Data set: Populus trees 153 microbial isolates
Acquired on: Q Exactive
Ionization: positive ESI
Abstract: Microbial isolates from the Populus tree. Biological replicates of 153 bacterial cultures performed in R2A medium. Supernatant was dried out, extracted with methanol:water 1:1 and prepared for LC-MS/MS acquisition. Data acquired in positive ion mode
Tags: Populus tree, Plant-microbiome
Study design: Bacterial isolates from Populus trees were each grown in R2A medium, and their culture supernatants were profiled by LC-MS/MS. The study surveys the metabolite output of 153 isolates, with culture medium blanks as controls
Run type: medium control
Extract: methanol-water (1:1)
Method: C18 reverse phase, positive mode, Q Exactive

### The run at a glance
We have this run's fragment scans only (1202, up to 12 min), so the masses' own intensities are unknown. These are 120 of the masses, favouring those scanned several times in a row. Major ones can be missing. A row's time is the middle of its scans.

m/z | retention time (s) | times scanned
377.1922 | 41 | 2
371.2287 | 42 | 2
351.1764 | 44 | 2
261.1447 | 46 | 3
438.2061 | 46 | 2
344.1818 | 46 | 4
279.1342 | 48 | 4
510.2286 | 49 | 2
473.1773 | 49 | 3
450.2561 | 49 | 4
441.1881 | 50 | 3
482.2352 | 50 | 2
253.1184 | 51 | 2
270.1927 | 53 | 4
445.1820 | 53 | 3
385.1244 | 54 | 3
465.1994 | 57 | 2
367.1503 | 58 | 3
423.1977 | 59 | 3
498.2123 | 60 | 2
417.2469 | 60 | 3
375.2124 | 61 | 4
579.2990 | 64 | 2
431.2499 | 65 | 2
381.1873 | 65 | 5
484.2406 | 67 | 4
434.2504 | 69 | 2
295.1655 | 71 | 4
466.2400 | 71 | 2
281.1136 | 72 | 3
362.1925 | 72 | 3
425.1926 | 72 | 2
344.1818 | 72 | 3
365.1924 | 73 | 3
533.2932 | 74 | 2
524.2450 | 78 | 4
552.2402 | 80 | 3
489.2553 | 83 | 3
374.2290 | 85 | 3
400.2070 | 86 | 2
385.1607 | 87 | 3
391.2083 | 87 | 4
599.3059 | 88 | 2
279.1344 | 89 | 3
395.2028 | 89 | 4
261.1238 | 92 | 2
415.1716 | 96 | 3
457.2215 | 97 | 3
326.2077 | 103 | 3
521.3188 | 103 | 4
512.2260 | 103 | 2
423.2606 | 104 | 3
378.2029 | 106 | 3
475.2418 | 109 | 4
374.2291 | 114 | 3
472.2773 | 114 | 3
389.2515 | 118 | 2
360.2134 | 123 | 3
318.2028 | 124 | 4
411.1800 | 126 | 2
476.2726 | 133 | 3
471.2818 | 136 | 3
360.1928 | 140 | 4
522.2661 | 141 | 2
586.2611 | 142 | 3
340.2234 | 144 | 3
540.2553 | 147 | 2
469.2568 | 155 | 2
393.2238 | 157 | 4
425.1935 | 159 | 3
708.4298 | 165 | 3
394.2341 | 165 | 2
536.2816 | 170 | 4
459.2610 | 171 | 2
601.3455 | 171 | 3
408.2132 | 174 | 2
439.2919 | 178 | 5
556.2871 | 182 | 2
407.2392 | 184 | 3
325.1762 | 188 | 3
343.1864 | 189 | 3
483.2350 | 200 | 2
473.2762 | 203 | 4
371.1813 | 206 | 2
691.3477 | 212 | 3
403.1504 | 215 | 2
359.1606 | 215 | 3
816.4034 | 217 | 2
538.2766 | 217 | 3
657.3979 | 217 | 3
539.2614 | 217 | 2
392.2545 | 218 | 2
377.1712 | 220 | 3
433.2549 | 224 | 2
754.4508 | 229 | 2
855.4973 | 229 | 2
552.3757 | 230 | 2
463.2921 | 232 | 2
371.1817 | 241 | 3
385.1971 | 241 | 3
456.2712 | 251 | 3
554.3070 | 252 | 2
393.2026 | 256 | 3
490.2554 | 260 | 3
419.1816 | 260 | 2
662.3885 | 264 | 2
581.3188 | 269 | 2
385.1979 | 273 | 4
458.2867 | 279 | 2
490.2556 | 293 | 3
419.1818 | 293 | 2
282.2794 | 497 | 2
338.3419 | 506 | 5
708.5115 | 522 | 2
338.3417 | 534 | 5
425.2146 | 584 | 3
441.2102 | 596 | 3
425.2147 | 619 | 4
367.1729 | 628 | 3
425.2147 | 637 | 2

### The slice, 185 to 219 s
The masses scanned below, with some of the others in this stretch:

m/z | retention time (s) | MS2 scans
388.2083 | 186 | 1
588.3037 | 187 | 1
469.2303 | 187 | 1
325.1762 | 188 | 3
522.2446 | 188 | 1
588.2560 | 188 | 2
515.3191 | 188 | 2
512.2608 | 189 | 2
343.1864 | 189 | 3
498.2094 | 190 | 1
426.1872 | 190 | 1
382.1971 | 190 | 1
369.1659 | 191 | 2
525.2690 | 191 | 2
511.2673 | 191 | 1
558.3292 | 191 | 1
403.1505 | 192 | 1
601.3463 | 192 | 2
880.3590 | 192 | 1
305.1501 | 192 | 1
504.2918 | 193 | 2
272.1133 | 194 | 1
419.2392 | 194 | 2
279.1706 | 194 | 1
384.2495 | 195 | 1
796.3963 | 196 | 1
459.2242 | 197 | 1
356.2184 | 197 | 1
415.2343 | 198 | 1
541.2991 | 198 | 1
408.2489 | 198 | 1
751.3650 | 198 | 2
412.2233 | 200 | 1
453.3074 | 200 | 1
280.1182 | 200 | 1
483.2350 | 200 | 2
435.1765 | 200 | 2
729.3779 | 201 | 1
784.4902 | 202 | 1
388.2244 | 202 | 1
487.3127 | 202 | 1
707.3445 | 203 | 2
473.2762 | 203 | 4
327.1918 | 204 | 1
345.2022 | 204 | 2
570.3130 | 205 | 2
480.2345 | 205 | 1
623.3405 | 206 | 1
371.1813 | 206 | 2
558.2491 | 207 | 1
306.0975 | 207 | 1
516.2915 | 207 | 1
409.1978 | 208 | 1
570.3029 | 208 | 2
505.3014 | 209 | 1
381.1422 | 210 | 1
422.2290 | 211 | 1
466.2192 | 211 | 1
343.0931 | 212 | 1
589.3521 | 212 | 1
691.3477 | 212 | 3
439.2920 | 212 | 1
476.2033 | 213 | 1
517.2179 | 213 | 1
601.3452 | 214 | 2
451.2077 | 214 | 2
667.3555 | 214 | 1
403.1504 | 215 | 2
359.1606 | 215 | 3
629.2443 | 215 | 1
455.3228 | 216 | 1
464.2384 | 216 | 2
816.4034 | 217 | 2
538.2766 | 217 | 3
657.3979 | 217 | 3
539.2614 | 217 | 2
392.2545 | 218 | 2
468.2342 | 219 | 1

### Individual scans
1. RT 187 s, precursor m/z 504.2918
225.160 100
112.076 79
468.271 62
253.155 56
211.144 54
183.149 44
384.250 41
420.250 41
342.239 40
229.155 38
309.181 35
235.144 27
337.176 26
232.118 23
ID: Likely formula C23H41N3O9 ([M+H]+, ion C23H42N3O9+).
Assigned peaks:
- 468.271 = C23H38N3O7+
- 420.250 = C22H34N3O5+
- 384.250 = C19H34N3O5+
- 342.239 = C17H32N3O4+
- 309.181 = C16H25N2O4+
- 253.155 = C13H21N2O3+
- 235.144 = C13H19N2O2+
- 232.118 = C10H18NO5+
- 229.155 = C11H21N2O3+
- 225.160 = C12H21N2O2+
- 211.144 = C11H19N2O2+
- 183.149 = C10H19N2O+
- 112.076 = C6H10NO+

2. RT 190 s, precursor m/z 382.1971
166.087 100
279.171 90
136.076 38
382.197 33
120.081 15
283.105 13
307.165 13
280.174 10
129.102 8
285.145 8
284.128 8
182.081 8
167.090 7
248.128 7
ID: Likely formula C18H27N3O6 ([M+H]+, ion C18H28N3O6+).
Assigned peaks:
- 382.197 = C18H28N3O6+ precursor
- 307.165 = C16H23N2O4+
- 285.145 = C13H21N2O5+
- 284.128 = C17H18NO3+
- 283.105 = C13H17NO6+•
- 279.171 = C15H23N2O3+
- 248.128 = C14H18NO3+
- 182.081 = C9H12NO3+
- 166.087 = C9H12NO2+

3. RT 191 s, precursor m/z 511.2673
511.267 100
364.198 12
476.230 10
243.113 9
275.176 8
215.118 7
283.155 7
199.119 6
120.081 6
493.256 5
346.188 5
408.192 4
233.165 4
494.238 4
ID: Likely formula C26H34N6O5 ([M+H]+, ion C26H35N6O5+). Likely class: Polypeptides.
Assigned peaks:
- 511.267 = C26H35N6O5+ precursor
- 494.238 = C26H32N5O5+
- 493.256 = C26H33N6O4+
- 476.230 = C26H30N5O4+
- 408.192 = C23H26N3O4+
- 364.198 = C17H26N5O4+
- 346.188 = C17H24N5O3+
- 275.176 = C16H23N2O2+
- 243.113 = C14H15N2O2+
- 233.165 = C14H21N2O+
- 215.118 = C13H15N2O+
- 199.119 = C8H15N4O2+

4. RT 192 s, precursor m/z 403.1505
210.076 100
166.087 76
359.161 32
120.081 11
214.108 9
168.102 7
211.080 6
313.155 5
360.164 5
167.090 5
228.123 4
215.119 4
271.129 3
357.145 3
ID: Likely formula C20H22N2O7 ([M+H]+, ion C20H23N2O7+). Likely class: Carboxylic acids and derivatives.
Assigned peaks:
- 359.161 = C19H23N2O5+
- 313.155 = C18H21N2O3+
- 228.123 = C11H18NO4+
- 214.108 = C10H16NO4+
- 210.076 = C10H12NO4+
- 168.102 = C9H14NO2+
- 166.087 = C9H12NO2+

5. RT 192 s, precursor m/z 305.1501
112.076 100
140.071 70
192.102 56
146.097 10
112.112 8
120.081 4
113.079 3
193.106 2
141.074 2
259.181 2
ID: Likely formula C16H20N2O4 ([M+H]+, ion C16H21N2O4+). Likely class: Carboxylic acids and derivatives.
Possible structures for C16H20N2O4 [M+H]+ (probability):
- CC(=O)N1CCCC1C(=O)NC(Cc1ccccc1)C(=O)O (28%)
- CC(=O)NC(Cc1ccccc1)C(=O)N1CCCC1C(=O)O (6%)
- none of these (66%)
Assigned peaks:
- 192.102 = C11H14NO2+
- 146.097 = C10H12N+
- 140.071 = C7H10NO2+
- 112.112 = C7H14N+
- 112.076 = C6H10NO+

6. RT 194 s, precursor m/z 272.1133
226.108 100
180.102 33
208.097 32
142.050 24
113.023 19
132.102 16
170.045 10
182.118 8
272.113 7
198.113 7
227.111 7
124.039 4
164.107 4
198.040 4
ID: Likely formula C12H17NO6 ([M+H]+, ion C12H18NO6+). Likely class: Carboxylic acids and derivatives.
Assigned peaks:
- 272.113 = C12H18NO6+ precursor
- 226.108 = C11H16NO4+
- 208.097 = C11H14NO3+
- 198.113 = C10H16NO3+
- 182.118 = C10H16NO2+
- 180.102 = C10H14NO2+
- 170.045 = C7H8NO4+
- 142.050 = C6H8NO3+
- 132.102 = C6H14NO2+
- 124.039 = C6H6NO2+
- 113.023 = C5H5O3+

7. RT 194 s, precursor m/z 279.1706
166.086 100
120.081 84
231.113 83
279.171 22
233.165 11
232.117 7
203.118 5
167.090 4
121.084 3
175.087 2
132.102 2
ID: Ion formula C15H23N2O3+; adduct and structure open. Likely class: Carboxylic acids and derivatives.
Assigned peaks:
- 279.171 = C15H23N2O3+ precursor
- 233.165 = C14H21N2O+
- 231.113 = C13H15N2O2+
- 203.118 = C12H15N2O+
- 166.086 = C9H12NO2+

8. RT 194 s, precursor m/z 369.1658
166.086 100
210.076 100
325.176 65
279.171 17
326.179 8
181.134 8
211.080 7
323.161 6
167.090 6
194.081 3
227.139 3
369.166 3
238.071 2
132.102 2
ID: Likely formula C17H24N2O7 ([M+H]+, ion C17H25N2O7+). Likely class: Carboxylic acids and derivatives.
Assigned peaks:
- 369.166 = C17H25N2O7+ precursor
- 325.176 = C16H25N2O5+
- 323.161 = C16H23N2O5+
- 279.171 = C15H23N2O3+
- 210.076 = C10H12NO4+
- 181.134 = C10H17N2O+
- 166.086 = C9H12NO2+

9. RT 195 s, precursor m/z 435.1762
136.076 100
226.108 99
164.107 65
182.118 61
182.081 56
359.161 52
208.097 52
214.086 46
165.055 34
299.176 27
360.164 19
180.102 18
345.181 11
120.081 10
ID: Likely formula C21H26N2O8 ([M+H]+, ion C21H27N2O8+). Likely class: Carboxylic acids and derivatives.
Assigned peaks:
- 359.161 = C19H23N2O5+
- 345.181 = C19H25N2O4+
- 299.176 = C18H23N2O2+
- 226.108 = C11H16NO4+
- 214.086 = C13H12NO2+
- 208.097 = C11H14NO3+
- 182.118 = C10H16NO2+
- 182.081 = C9H12NO3+
- 180.102 = C10H14NO2+
- 165.055 = C9H9O3+
- 164.107 = C10H14NO+

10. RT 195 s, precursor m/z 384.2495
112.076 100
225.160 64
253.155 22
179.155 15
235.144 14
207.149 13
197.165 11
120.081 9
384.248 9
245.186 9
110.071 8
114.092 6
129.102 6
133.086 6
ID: Ion formula C19H34N3O5+; adduct and structure open. Likely class: Carboxylic acids and derivatives.
Assigned peaks:
- 384.248 = C19H34N3O5+ precursor
- 253.155 = C13H21N2O3+
- 245.186 = C12H25N2O3+
- 235.144 = C13H19N2O2+
- 225.160 = C12H21N2O2+
- 207.149 = C12H19N2O+
- 197.165 = C11H21N2O+
- 179.155 = C11H19N2+
- 114.092 = C6H12NO+
- 112.076 = C6H10NO+
- 110.071 = C5H8N3+

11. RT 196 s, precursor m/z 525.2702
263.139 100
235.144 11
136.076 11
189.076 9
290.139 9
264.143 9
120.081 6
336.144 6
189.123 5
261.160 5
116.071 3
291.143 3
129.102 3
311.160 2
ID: Ion formula C28H37N4O6+; adduct and structure open. Likely class: Carboxylic acids and derivatives.
Assigned peaks:
- 336.144 = C17H22NO6+
- 290.139 = C16H20NO4+
- 263.139 = C14H19N2O3+
- 261.160 = C15H21N2O2+
- 235.144 = C13H19N2O2+
- 189.123 = C8H17N2O3+
- 189.076 = C8H13O5+

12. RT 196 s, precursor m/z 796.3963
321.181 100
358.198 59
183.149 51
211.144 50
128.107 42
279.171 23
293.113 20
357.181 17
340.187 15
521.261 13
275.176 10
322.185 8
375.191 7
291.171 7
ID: Fragments with one fitting formula: 128.107 C7H14NO+.

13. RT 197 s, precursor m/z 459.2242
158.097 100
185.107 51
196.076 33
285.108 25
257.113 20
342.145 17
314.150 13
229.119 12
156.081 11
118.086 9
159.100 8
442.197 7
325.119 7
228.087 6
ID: Likely formula C23H30N4O6 ([M+H]+, ion C23H31N4O6+). Likely class: Carboxylic acids and derivatives.
Assigned peaks:
- 442.197 = C23H28N3O6+
- 342.145 = C18H20N3O4+
- 325.119 = C18H17N2O4+
- 314.150 = C17H20N3O3+
- 285.108 = C12H17N2O6+
- 257.113 = C11H17N2O5+
- 229.119 = C10H17N2O4+
- 228.087 = C10H14NO5+
- 196.076 = C13H10NO+
- 185.107 = C12H13N2+
- 158.097 = C11H12N+
- 156.081 = C11H10N+
- 118.086 = C5H12NO2+

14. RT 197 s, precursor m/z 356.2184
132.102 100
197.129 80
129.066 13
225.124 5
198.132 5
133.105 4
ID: Likely formula C17H29N3O5 ([M+H]+, ion C17H30N3O5+).
Assigned peaks:
- 225.124 = C11H17N2O3+
- 197.129 = C10H17N2O2+
- 132.102 = C6H14NO2+
- 129.066 = C5H9N2O2+

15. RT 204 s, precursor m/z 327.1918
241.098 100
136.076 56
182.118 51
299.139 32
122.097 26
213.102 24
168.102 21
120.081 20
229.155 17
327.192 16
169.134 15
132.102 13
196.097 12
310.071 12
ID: Likely formula C16H26N2O5 ([M+H]+, ion C16H27N2O5+). A better scan would help confirm this.
Assigned peaks:
- 327.192 = C16H27N2O5+ precursor
- 229.155 = C11H21N2O3+
- 213.102 = C13H13N2O+
- 196.097 = C10H14NO3+
- 182.118 = C10H16NO2+
- 169.134 = C9H17N2O+
- 168.102 = C9H14NO2+
- 132.102 = C6H14NO2+
- 122.097 = C8H12N+

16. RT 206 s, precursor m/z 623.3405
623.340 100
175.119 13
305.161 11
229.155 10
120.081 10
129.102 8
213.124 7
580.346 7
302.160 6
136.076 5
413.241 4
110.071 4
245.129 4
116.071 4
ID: Best ion formula, uncertain: C29H47N6O9+. A better scan would help confirm this.
Assigned peaks:
- 623.340 = C29H47N6O9+ precursor
- 305.161 = C15H21N4O3+
- 302.160 = C14H24NO6+
- 245.129 = C14H17N2O2+
- 229.155 = C11H21N2O3+
- 213.124 = C10H17N2O3+
- 175.119 = C6H15N4O2+
- 116.071 = C5H10NO2+
- 110.071 = C5H8N3+

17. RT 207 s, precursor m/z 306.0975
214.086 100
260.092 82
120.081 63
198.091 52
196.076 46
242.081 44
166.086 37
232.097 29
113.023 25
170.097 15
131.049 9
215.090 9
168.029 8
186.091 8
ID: Likely formula C15H15NO6 ([M+H]+, ion C15H16NO6+). Likely class: Carboxylic acids and derivatives.
Assigned peaks:
- 260.092 = C14H14NO4+
- 242.081 = C14H12NO3+
- 232.097 = C13H14NO3+
- 214.086 = C13H12NO2+
- 198.091 = C13H12NO+
- 196.076 = C13H10NO+
- 186.091 = C12H12NO+
- 170.097 = C12H12N+
- 168.029 = C7H6NO4+
- 166.086 = C9H12NO2+
- 131.049 = C9H7O+
- 113.023 = C5H5O3+

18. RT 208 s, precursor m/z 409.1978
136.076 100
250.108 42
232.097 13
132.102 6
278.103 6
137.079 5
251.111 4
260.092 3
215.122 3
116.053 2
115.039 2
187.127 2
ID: Likely formula C20H28N2O7 ([M+H]+, ion C20H29N2O7+). Likely class: Carboxylic acids and derivatives.
Assigned peaks:
- 278.103 = C14H16NO5+
- 250.108 = C13H16NO4+
- 232.097 = C13H14NO3+
- 132.102 = C6H14NO2+

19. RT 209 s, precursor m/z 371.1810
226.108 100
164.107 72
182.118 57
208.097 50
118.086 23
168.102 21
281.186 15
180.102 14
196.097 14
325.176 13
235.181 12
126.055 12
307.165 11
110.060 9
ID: Likely formula C17H26N2O7 ([M+H]+, ion C17H27N2O7+).
Assigned peaks:
- 325.176 = C16H25N2O5+
- 307.165 = C16H23N2O4+
- 281.186 = C15H25N2O3+
- 235.181 = C14H23N2O+
- 226.108 = C11H16NO4+
- 208.097 = C11H14NO3+
- 196.097 = C10H14NO3+
- 182.118 = C10H16NO2+
- 180.102 = C10H14NO2+
- 168.102 = C9H14NO2+
- 164.107 = C10H14NO+
- 126.055 = C6H8NO2+
- 118.086 = C5H12NO2+
- 110.060 = C6H8NO+

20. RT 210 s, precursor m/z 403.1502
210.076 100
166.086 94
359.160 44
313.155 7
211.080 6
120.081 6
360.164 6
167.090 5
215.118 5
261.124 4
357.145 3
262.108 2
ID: Ion formula C20H23N2O7+; adduct and structure open. Likely class: Carboxylic acids and derivatives.
Assigned peaks:
- 359.160 = C19H23N2O5+
- 313.155 = C18H21N2O3+
- 215.118 = C13H15N2O+
- 210.076 = C10H12NO4+
- 166.086 = C9H12NO2+

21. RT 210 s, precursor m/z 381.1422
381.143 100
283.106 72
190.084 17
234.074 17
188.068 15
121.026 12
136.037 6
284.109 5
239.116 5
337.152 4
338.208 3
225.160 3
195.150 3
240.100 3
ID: Likely formula C19H22N2O5 ([M+Na]+, ion C19H22N2NaO5+). Likely class: Carboxylic acids and derivatives.
Assigned peaks:
- 381.143 = C19H22N2NaO5+ precursor
- 337.152 = C18H22N2NaO3+
- 283.106 = C14H16N2NaO3+
- 239.116 = C13H16N2NaO+
- 234.074 = C10H13NNaO4+
- 190.084 = C9H13NNaO2+
- 188.068 = C9H11NNaO2+
- 136.037 = C5H7NNaO2+
- 121.026 = C5H6NaO2+

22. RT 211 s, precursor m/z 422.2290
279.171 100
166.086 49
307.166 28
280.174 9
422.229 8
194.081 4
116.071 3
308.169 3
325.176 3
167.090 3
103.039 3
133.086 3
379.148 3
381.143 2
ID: Likely formula C21H31N3O6 ([M+H]+, ion C21H32N3O6+).
Assigned peaks:
- 422.229 = C21H32N3O6+ precursor
- 307.166 = C16H23N2O4+
- 279.171 = C15H23N2O3+
- 166.086 = C9H12NO2+

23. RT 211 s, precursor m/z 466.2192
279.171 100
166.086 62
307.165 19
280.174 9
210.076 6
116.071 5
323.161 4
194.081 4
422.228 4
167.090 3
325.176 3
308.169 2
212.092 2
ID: Likely formula C22H31N3O8 ([M+H]+, ion C22H32N3O8+).
Assigned peaks:
- 323.161 = C16H23N2O5+
- 307.165 = C16H23N2O4+
- 279.171 = C15H23N2O3+
- 210.076 = C10H12NO4+
- 166.086 = C9H12NO2+
- 116.071 = C5H10NO2+

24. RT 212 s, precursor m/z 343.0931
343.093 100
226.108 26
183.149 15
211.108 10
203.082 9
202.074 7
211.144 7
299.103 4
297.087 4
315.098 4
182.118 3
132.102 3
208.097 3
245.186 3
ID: Likely metal adduct ion.

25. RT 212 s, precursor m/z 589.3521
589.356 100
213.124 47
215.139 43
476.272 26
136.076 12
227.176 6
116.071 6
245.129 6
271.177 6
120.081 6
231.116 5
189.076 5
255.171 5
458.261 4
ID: Fragments with one fitting formula: 116.071 C5H10NO2+.

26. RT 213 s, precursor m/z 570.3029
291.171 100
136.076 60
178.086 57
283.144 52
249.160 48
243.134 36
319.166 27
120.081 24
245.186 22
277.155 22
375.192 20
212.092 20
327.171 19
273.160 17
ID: Ranked ion formulas (unconfirmed): C27H44N3O10+, score 0.16.

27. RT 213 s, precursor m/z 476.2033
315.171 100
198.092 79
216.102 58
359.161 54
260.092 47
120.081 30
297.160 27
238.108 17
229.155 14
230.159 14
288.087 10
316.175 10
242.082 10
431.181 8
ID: Ranked ion formulas (unconfirmed): C23H30N3O8+, score 0.43.

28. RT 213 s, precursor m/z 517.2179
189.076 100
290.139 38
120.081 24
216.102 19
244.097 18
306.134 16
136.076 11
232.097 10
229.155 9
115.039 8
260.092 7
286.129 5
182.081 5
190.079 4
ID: Likely formula C26H32N2O9 ([M+H]+, ion C26H33N2O9+). Likely class: Carboxylic acids and derivatives.
Assigned peaks:
- 306.134 = C16H20NO5+
- 290.139 = C16H20NO4+
- 286.129 = C13H20NO6+
- 260.092 = C14H14NO4+
- 244.097 = C14H14NO3+
- 232.097 = C13H14NO3+
- 229.155 = C11H21N2O3+
- 216.102 = C13H14NO2+
- 189.076 = C8H13O5+
- 182.081 = C9H12NO3+
- 115.039 = C5H7O3+

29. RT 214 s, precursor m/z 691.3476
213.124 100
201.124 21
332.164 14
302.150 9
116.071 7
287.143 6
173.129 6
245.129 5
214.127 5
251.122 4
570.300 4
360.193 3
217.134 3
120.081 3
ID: Likely formula C33H50N6O8S ([M+H]+, ion C33H51N6O8S+).
Possible structures for C33H50N6O8S [M+H]+ (probability):
- CSCCC(NC(=O)C(NC(=O)C(N)C(C)O)C(C)C)C(=O)NC(Cc1ccccc1)C(=O)N1CCCC1C(=O)N1CCCC1C(=O)O (in silico) (15%)
- none of these (85%)
Assigned peaks:
- 251.122 = C13H19N2OS+
- 245.129 = C14H17N2O2+
- 213.124 = C10H17N2O3+
- 201.124 = C9H17N2O3+
- 173.129 = C8H17N2O2+
- 116.071 = C5H10NO2+

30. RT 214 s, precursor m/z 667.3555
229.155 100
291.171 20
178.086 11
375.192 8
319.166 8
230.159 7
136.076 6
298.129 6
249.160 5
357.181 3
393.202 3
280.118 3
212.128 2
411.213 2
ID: Best ion formula, uncertain: C32H51N4O11+.
Assigned peaks:
- 375.192 = C20H27N2O5+
- 319.166 = C17H23N2O4+
- 298.129 = C14H20NO6+
- 291.171 = C16H23N2O3+
- 249.160 = C14H21N2O2+
- 229.155 = C11H21N2O3+
- 178.086 = C10H12NO2+

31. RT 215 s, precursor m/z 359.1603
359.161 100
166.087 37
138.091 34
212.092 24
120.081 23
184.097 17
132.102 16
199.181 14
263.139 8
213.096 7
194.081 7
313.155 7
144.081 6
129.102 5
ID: Ion formula C19H23N2O5+; adduct and structure open.
Assigned peaks:
- 359.161 = C19H23N2O5+ precursor
- 313.155 = C18H21N2O3+
- 263.139 = C14H19N2O3+
- 212.092 = C10H14NO4+
- 194.081 = C10H12NO3+
- 184.097 = C9H14NO3+
- 166.087 = C9H12NO2+
- 144.081 = C10H10N+
- 138.091 = C8H12NO+
- 132.102 = C6H14NO2+

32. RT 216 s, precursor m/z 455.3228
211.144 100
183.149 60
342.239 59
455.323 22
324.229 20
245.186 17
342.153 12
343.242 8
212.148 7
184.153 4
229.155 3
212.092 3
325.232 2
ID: Likely formula C23H42N4O5 ([M+H]+, ion C23H43N4O5+).
Assigned peaks:
- 455.323 = C23H43N4O5+ precursor
- 342.239 = C17H32N3O4+
- 324.229 = C17H30N3O3+
- 245.186 = C12H25N2O3+
- 211.144 = C11H19N2O2+
- 183.149 = C10H19N2O+

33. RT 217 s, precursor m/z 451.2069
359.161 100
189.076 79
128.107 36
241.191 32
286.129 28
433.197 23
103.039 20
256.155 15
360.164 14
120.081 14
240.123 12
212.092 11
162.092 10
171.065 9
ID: Likely formula C22H30N2O8 ([M+H]+, ion C22H31N2O8+). Likely class: Carboxylic acids and derivatives.
Assigned peaks:
- 433.197 = C22H29N2O7+
- 359.161 = C19H23N2O5+
- 286.129 = C13H20NO6+
- 256.155 = C13H22NO4+
- 241.191 = C13H25N2O2+
- 240.123 = C12H18NO4+
- 212.092 = C10H14NO4+
- 189.076 = C8H13O5+
- 171.065 = C8H11O4+
- 162.092 = C10H12NO+
- 128.107 = C7H14NO+
- 103.039 = C4H7O3+

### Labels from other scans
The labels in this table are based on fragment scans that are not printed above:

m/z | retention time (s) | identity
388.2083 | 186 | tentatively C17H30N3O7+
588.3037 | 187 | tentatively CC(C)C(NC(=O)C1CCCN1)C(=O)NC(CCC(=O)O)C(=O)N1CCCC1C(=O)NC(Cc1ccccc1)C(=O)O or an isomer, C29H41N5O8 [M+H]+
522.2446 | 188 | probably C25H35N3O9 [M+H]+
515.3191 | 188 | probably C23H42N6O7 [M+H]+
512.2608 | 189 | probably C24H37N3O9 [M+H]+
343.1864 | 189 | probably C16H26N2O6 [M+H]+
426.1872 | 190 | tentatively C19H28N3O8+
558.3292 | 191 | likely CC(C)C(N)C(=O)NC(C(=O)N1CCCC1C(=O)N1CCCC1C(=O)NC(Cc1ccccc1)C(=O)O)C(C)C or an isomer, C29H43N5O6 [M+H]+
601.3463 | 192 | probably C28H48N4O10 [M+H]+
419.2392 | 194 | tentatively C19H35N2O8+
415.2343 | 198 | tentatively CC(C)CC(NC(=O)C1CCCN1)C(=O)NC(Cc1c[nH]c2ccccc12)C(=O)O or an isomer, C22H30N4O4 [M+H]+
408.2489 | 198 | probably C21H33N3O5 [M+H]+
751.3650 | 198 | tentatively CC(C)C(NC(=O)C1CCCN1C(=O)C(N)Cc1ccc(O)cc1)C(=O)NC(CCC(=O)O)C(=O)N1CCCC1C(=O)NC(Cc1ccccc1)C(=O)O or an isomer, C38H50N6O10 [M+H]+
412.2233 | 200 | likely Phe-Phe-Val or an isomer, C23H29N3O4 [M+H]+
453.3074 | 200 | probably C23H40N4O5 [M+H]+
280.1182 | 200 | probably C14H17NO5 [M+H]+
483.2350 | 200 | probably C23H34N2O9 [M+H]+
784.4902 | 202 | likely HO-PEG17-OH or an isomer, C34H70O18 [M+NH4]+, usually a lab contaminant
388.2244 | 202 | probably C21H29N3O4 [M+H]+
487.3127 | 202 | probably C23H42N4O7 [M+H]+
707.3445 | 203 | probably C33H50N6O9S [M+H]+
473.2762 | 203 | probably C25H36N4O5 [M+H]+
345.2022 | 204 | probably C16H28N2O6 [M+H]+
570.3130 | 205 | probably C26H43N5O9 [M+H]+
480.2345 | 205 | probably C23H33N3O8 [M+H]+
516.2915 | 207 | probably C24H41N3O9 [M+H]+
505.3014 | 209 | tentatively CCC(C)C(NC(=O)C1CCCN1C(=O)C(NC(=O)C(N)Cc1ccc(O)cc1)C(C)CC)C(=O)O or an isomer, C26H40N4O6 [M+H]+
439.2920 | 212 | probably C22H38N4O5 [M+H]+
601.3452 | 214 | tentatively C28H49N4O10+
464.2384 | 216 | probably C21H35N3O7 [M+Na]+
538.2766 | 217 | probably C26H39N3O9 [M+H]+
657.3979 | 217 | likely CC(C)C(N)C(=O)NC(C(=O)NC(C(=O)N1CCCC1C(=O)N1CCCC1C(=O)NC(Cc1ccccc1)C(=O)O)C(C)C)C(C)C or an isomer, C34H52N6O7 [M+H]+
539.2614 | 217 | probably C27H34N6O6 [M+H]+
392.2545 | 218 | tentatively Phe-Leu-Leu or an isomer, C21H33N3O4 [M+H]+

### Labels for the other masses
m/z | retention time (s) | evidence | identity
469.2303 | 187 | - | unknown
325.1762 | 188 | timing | probably [M+H-H2O]+ of the molecule that gives 343.1864 (C16H26N2O6)
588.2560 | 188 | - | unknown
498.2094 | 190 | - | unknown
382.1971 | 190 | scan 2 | probably C18H27N3O6 [M+H]+
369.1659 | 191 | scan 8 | probably C17H24N2O7 [M+H]+
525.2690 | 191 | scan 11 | C28H37N4O6+
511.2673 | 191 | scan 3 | probably C26H34N6O5 [M+H]+
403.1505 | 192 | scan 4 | probably C20H22N2O7 [M+H]+
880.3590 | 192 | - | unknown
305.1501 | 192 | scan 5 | probably C16H20N2O4 [M+H]+
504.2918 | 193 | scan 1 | probably C23H41N3O9 [M+H]+
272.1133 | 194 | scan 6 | probably C12H17NO6 [M+H]+
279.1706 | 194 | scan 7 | C15H23N2O3+
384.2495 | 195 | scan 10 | C19H34N3O5+
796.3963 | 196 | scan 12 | unknown
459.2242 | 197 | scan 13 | probably C23H30N4O6 [M+H]+
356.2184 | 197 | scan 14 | probably C17H29N3O5 [M+H]+
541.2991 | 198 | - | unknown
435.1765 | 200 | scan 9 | probably C21H26N2O8 [M+H]+
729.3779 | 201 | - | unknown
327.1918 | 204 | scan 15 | probably C16H26N2O5 [M+H]+
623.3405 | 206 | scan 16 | tentatively C29H47N6O9+
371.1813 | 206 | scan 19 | probably C17H26N2O7 [M+H]+
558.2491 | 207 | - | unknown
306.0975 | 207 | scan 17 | probably C15H15NO6 [M+H]+
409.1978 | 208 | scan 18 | probably C20H28N2O7 [M+H]+
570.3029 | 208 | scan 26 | unknown
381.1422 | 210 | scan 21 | probably C19H22N2O5 [M+Na]+
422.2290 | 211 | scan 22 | probably C21H31N3O6 [M+H]+
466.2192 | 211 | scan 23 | probably C22H31N3O8 [M+H]+
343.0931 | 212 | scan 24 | probably a metal adduct ion
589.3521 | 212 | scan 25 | unknown
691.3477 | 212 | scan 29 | probably C33H50N6O8S [M+H]+
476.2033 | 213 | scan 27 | unknown
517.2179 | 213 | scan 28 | probably C26H32N2O9 [M+H]+
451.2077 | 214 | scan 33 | probably C22H30N2O8 [M+H]+
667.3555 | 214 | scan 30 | tentatively C32H51N4O11+
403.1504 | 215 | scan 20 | C20H23N2O7+
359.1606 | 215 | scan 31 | C19H23N2O5+
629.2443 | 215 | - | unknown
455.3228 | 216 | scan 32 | probably C23H42N4O5 [M+H]+
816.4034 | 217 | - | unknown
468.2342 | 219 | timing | probably [M+NH4]+ of the molecule that gives 451.2077 (C22H30N2O8)

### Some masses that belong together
- At 189 s, 2 masses probably come from one molecule, C16H26N2O6: 343.1864 [M+H]+ and 325.1762 [M+H-H2O]+.
- At 214 s, 2 masses probably come from one molecule, C22H30N2O8: 451.2077 [M+H]+ and 468.2342 [M+NH4]+.